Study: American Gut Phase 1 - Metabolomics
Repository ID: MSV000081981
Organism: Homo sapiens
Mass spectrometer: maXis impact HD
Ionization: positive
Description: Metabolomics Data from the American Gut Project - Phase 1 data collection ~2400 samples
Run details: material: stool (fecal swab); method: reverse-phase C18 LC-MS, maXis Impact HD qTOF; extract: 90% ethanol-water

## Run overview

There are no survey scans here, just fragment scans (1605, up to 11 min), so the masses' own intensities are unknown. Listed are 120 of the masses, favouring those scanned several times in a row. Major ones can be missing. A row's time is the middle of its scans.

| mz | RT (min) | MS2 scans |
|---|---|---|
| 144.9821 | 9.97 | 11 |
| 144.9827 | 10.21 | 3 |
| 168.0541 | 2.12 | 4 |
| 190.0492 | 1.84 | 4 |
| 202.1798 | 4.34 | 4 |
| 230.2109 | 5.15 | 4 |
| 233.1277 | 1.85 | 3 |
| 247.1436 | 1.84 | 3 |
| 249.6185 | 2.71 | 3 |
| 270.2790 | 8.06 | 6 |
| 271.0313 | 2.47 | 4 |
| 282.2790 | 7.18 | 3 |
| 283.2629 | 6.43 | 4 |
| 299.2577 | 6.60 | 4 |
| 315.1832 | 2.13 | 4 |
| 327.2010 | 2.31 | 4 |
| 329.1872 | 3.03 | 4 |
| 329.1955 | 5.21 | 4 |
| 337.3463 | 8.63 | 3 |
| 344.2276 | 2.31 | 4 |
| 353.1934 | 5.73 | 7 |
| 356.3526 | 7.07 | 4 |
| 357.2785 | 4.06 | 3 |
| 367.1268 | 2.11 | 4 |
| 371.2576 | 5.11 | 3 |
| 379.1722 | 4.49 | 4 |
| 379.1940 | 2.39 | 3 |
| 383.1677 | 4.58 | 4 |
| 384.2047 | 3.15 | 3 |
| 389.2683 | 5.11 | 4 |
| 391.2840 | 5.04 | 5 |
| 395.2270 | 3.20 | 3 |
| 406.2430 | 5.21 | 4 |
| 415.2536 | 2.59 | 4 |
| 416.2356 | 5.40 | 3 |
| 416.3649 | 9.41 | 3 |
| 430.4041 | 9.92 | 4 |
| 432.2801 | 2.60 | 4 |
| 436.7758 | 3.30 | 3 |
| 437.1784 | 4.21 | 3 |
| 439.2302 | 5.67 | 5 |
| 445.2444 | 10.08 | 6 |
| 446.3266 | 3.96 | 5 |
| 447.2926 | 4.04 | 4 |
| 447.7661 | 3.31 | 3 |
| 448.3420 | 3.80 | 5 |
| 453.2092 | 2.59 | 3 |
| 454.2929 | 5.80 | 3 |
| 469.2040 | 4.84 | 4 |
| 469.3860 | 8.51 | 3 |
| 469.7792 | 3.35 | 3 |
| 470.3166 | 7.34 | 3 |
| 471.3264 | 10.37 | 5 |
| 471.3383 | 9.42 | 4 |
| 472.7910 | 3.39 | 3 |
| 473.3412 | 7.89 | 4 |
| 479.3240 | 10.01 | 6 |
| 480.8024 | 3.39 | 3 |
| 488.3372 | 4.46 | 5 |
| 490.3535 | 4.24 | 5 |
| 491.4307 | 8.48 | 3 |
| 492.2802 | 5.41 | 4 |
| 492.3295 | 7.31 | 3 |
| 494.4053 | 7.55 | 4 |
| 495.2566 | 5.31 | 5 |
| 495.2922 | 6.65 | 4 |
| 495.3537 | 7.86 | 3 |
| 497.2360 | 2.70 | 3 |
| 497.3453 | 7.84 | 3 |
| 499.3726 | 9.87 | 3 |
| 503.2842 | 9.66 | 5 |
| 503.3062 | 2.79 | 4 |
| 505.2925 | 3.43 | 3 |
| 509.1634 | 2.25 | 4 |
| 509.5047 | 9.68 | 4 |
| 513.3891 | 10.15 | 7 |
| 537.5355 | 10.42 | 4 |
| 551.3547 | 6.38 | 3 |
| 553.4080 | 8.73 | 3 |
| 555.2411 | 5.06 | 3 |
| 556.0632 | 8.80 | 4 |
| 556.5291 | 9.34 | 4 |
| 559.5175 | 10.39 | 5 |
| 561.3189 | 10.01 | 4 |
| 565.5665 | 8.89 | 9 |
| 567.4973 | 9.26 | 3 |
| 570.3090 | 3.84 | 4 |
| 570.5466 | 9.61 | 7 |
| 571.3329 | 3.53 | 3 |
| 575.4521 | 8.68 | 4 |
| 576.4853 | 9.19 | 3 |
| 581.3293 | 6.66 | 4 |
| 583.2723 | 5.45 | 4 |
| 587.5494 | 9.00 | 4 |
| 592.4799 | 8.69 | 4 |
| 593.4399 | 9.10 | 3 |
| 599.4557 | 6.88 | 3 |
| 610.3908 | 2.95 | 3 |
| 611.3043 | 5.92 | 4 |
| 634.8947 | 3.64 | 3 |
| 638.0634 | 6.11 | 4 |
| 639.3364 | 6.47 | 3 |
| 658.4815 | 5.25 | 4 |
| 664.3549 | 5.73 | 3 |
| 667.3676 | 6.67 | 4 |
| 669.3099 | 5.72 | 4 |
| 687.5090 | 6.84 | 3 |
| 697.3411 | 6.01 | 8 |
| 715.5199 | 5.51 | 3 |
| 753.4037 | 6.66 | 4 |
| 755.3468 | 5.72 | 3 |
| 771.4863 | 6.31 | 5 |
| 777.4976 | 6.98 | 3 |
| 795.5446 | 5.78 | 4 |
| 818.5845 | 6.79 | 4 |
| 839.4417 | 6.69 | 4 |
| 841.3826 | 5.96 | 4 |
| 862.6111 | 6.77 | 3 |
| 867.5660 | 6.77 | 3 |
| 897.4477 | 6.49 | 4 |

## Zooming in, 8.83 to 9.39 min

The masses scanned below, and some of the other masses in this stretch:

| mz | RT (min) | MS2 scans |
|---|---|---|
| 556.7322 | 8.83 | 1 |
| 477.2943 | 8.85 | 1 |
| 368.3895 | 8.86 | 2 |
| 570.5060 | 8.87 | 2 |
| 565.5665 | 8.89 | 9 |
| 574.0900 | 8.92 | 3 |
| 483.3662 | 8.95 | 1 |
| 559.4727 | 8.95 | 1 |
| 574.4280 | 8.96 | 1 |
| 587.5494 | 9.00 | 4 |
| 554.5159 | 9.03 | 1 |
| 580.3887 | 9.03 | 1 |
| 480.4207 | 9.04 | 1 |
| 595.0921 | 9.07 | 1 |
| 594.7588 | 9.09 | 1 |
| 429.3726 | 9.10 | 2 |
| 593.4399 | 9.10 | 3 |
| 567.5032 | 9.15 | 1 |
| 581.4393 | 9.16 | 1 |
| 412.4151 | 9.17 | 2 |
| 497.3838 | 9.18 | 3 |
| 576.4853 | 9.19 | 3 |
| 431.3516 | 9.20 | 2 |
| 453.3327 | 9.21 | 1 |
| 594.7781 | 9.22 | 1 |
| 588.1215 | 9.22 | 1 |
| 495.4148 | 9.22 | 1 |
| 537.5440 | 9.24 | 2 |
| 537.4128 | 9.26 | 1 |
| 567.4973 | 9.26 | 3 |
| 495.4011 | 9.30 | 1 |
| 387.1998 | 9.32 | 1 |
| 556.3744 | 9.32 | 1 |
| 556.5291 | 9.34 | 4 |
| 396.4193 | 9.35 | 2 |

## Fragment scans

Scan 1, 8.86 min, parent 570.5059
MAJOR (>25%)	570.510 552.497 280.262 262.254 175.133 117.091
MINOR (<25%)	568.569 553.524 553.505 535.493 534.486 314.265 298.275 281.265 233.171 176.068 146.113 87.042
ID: Mass differences fit 2 H2O to 534.486. Tentatively the lipid Cer 34:1;O4 (C34H67NO5, [M+H]+). This scan alone may not settle the call. Confidence 0.66.

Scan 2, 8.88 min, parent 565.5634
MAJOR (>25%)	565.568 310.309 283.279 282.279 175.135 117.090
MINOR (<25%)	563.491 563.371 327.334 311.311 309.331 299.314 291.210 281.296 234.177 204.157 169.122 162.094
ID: Likely N-[2-(hexadecanoylamino)ethyl]octadecanamide, CCCCCCCCCCCCCCCCCC(=O)NCCNC(=O)CCCCCCCCCCCCCCC or a close isomer (C36H72N2O2, [M+H]+). This scan alone may not settle the call. Confidence 0.73.

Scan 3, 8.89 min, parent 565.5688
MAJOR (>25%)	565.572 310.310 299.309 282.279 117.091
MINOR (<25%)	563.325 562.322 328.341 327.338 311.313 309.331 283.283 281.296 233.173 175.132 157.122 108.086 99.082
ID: Ranked ion formulas (unconfirmed): C36H73N2O2+ 0.21.

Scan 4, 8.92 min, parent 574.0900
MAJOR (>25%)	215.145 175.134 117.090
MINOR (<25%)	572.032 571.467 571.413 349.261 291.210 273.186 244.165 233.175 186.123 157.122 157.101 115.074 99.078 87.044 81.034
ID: Small ions: 157.101 C12H13+, 87.044 C4H7O2+, 81.034 C5H5O+.

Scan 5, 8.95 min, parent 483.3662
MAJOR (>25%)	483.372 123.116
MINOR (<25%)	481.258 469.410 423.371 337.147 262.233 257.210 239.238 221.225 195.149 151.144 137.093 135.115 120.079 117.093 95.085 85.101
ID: Small ions: 123.116 C9H15+, 95.085 C7H11+, 85.101 C6H13+.

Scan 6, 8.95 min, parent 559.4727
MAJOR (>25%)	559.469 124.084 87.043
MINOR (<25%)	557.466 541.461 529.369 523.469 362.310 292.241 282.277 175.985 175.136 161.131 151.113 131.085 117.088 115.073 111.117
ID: Mass differences fit H2O to 541.461. Assigned ions: 131.085 C10H11+, 87.043 C4H7O2+. Best ion formula, uncertain: C36H63O4+.

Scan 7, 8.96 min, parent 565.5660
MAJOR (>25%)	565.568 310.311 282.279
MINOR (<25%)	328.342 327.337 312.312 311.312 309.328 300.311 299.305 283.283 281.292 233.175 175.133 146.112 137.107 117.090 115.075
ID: Likely N-[2-(hexadecanoylamino)ethyl]octadecanamide, CCCCCCCCCCCCCCCCCC(=O)NCCNC(=O)CCCCCCCCCCCCCCC or a close isomer (C36H72N2O2, [M+H]+). Confidence 0.78. Likely class: Fatty Acyls.

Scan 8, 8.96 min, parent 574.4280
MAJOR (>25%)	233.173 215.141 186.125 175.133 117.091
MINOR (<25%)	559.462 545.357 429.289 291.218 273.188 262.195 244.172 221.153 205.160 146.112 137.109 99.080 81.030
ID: Small ions: 117.091 C6H13O2+.

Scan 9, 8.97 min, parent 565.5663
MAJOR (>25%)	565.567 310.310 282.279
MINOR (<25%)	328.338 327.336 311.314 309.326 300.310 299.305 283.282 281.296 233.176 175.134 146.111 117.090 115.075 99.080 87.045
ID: Fragments: 310.310 C20H40NO+, 282.279 C18H36NO+. Likely N-[2-(hexadecanoylamino)ethyl]octadecanamide, CCCCCCCCCCCCCCCCCC(=O)NCCNC(=O)CCCCCCCCCCCCCCC or a close isomer (C36H72N2O2, [M+H]+). Confidence 0.78. Likely class: Fatty Acyls.

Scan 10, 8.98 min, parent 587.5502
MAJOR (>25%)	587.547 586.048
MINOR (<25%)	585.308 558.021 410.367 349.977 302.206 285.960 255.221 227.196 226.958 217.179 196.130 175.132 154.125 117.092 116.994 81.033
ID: Composition C36H72N2NaO2+; not identified further. Another ion of the same compound would help confirm this.

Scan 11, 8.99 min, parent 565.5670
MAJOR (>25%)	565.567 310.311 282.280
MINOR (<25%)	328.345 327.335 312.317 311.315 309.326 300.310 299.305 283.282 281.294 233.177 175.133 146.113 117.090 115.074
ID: Assigned ions: 327.335 C20H43N2O+, 310.311 C20H40NO+, 299.305 C18H39N2O+, 282.280 C18H36NO+, 281.294 C18H37N2+, 117.090 C6H13O2+. Likely N-[2-(hexadecanoylamino)ethyl]octadecanamide, CCCCCCCCCCCCCCCCCC(=O)NCCNC(=O)CCCCCCCCCCCCCCC or a close isomer (C36H72N2O2, [M+H]+). Confidence 0.72.

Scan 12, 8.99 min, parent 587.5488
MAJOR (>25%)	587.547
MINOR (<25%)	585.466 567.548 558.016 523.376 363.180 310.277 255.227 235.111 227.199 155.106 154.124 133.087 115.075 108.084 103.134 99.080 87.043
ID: Best ion formula, uncertain: C36H72N2NaO2+. Another ion of the same compound would help confirm this.

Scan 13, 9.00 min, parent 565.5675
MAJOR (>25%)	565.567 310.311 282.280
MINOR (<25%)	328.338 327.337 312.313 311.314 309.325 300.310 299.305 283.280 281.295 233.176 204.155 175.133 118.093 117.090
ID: Likely N-[2-(hexadecanoylamino)ethyl]octadecanamide, CCCCCCCCCCCCCCCCCC(=O)NCCNC(=O)CCCCCCCCCCCCCCC or a close isomer (C36H72N2O2, [M+H]+). Confidence 0.73. Likely class: Fatty Acyls.

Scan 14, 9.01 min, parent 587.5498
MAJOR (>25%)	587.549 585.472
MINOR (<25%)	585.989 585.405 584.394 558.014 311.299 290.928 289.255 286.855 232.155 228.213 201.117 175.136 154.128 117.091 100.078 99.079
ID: Best ion formula, uncertain: C36H72N2NaO2+. Another ion of the same compound would help confirm this.

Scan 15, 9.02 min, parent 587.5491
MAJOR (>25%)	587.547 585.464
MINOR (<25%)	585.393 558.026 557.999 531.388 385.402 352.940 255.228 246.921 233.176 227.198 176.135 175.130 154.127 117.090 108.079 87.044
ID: Best ion formula, uncertain: C36H72N2NaO2+. Another ion of the same compound would help confirm this.

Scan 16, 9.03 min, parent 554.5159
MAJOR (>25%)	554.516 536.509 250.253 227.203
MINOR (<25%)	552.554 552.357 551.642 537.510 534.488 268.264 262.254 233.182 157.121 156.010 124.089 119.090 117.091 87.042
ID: Best ion formula, uncertain: C34H68NO4+.

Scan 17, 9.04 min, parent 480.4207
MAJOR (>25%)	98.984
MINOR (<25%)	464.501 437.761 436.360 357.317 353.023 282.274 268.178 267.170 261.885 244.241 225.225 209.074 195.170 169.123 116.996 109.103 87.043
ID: Small ions: 169.123 C10H17O2+, 87.043 C4H7O2+.

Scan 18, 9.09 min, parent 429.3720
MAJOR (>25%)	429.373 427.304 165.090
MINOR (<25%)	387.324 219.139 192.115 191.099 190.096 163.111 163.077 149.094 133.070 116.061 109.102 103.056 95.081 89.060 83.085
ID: Mass differences fit C3H6 to 387.324. Fragments: 165.090 C10H13O2+, 163.111 C11H15O+, 83.085 C6H11+. Best ion formula, uncertain: C29H49O2+.

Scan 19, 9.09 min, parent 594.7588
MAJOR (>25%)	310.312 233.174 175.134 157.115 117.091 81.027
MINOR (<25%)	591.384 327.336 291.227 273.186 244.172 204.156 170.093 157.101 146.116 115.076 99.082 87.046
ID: Small ions: 157.101 C12H13+, 115.076 C6H11O2+.

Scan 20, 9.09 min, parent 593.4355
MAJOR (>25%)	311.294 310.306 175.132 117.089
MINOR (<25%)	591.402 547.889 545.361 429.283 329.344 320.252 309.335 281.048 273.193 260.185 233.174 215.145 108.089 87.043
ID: Best ion formula, uncertain: C30H61N2O9+. This scan alone may not settle the call. Much of the strong signal is not assigned to this ion.

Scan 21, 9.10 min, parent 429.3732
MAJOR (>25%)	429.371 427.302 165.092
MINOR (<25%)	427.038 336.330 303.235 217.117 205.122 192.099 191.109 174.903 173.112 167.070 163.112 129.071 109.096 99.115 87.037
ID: Composition C29H49O2+; not identified further. This scan alone may not settle the call.

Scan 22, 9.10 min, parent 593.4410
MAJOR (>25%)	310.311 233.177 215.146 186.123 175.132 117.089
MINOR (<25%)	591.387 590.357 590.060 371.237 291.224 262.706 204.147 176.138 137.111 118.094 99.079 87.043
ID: Best ion formula, uncertain: C30H61N2O9+. This scan alone may not settle the call.

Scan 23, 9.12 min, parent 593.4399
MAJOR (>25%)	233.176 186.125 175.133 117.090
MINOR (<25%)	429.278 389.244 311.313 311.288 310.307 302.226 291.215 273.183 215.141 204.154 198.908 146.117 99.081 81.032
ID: Tentatively the lipid HexCer 24:1;O3 (C30H57NO9, [M+NH4]+). This scan alone may not settle the call. Confidence 0.66.

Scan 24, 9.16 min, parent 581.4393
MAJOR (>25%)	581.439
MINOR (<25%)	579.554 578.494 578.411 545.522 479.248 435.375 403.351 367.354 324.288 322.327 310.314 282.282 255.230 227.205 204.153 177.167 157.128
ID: Best ion formula, uncertain: C32H62NaO7+. Another ion of the same compound would help confirm this.

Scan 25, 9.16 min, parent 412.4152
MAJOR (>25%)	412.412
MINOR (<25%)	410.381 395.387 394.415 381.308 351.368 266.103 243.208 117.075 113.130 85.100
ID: Mass differences fit NH3 to 395.387. Best ion formula, uncertain: C26H54NO2+.

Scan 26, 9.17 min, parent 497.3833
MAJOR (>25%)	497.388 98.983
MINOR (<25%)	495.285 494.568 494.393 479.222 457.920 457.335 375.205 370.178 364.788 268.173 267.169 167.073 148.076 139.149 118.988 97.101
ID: Small ions: 97.101 C7H13+.

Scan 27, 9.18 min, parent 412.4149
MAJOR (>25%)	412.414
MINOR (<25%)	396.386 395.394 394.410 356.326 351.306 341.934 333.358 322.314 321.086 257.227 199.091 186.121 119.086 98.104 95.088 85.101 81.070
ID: Best ion formula, uncertain: C26H54NO2+. This scan alone may not settle the call.

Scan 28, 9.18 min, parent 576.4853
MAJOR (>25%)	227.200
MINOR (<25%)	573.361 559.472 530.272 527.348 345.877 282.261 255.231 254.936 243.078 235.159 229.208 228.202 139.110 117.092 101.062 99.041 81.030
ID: C32H66NO7+; most likely C32H62O7 as [M+NH4]+. No structure assigned. This scan alone may not settle the call. Confidence 0.72.
Chance of each structure for C32H62O7 [M+NH4]+:
24% CCCCCCCCCCCC(=O)OCCOCCOCCOCCOC(=O)CCCCCCCCCCC
76% other

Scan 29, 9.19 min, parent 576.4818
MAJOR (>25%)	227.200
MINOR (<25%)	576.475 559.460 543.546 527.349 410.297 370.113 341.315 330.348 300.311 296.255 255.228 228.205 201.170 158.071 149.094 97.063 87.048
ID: C32H66NO7+; most likely C32H62O7 as [M+NH4]+. No structure assigned. This scan alone may not settle the call. Confidence 0.72.
Chance of each structure for C32H62O7 [M+NH4]+:
24% CCCCCCCCCCCC(=O)OCCOCCOCCOCCOC(=O)CCCCCCCCCCC
76% other

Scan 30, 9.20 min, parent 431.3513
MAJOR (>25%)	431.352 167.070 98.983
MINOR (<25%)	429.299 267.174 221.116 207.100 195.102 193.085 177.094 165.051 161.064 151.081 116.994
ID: Best ion formula, uncertain: C28H47O3+. This scan alone may not settle the call. Much of the strong signal is not assigned to this ion.

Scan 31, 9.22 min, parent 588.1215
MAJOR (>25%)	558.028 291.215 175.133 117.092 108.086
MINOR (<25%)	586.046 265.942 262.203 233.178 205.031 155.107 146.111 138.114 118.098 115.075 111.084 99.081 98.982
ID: Small ions: 155.107 C9H15O2+, 118.098 C4H12N3O+, 117.092 C6H13O2+, 115.075 C6H11O2+, 99.081 C6H11O+.

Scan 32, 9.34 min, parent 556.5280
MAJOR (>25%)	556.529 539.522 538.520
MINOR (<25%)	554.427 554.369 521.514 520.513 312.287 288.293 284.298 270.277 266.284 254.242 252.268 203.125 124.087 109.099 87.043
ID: Composition C34H70NO4+; not identified further. This scan alone may not settle the call.

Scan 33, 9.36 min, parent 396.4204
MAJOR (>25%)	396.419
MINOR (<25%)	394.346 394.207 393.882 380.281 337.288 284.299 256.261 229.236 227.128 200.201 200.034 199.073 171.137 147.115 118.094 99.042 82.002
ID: Best ion formula, uncertain: C26H54NO+. This scan alone may not settle the call.

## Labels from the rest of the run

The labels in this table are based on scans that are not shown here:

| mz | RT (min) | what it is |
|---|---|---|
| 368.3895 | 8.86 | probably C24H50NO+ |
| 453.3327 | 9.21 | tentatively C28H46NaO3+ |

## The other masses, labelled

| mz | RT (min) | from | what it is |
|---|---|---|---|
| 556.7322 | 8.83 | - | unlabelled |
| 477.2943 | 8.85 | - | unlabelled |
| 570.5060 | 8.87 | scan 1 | tentatively Cer 34:1;O4, C34H67NO5 [M+H]+ |
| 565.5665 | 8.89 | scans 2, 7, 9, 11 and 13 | likely N-[2-(hexadecanoylamino)ethyl]octadecanamide or an isomer, C36H72N2O2 [M+H]+, usually a lab contaminant |
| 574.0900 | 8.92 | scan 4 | unlabelled |
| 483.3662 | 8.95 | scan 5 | unlabelled |
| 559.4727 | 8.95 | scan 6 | tentatively C36H63O4+ |
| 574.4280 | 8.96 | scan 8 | unlabelled |
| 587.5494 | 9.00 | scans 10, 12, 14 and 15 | probably C36H72N2NaO2+ |
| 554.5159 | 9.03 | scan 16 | tentatively C34H68NO4+ |
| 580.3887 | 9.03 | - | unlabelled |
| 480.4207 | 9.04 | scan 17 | unlabelled |
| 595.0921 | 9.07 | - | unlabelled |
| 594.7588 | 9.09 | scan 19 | unlabelled |
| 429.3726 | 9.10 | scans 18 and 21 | tentatively C29H49O2+ |
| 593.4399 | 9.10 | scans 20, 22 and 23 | tentatively HexCer 24:1;O3, C30H57NO9 [M+NH4]+ |
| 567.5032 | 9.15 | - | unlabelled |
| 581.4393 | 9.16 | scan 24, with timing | probably [M+Na]+ of the molecule that gives 576.4853 (C32H62O7) |
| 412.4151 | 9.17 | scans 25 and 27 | tentatively C26H54NO2+ |
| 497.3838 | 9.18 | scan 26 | unlabelled |
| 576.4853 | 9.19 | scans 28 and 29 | probably C32H62O7 [M+NH4]+ |
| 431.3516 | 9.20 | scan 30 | tentatively C28H47O3+ (the spectrum may be mixed) |
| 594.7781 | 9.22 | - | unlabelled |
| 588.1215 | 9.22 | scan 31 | unlabelled |
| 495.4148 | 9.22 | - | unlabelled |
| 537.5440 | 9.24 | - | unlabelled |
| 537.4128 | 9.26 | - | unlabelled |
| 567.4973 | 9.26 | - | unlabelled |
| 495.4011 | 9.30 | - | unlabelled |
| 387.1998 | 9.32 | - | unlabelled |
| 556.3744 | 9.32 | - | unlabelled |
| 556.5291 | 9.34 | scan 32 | probably C34H70NO4+ |
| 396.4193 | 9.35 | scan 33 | tentatively C26H54NO+ |

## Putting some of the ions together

- At 9.19 min, 2 masses probably come from one molecule, C32H62O7: 576.4853 [M+NH4]+ and 581.4393 [M+Na]+.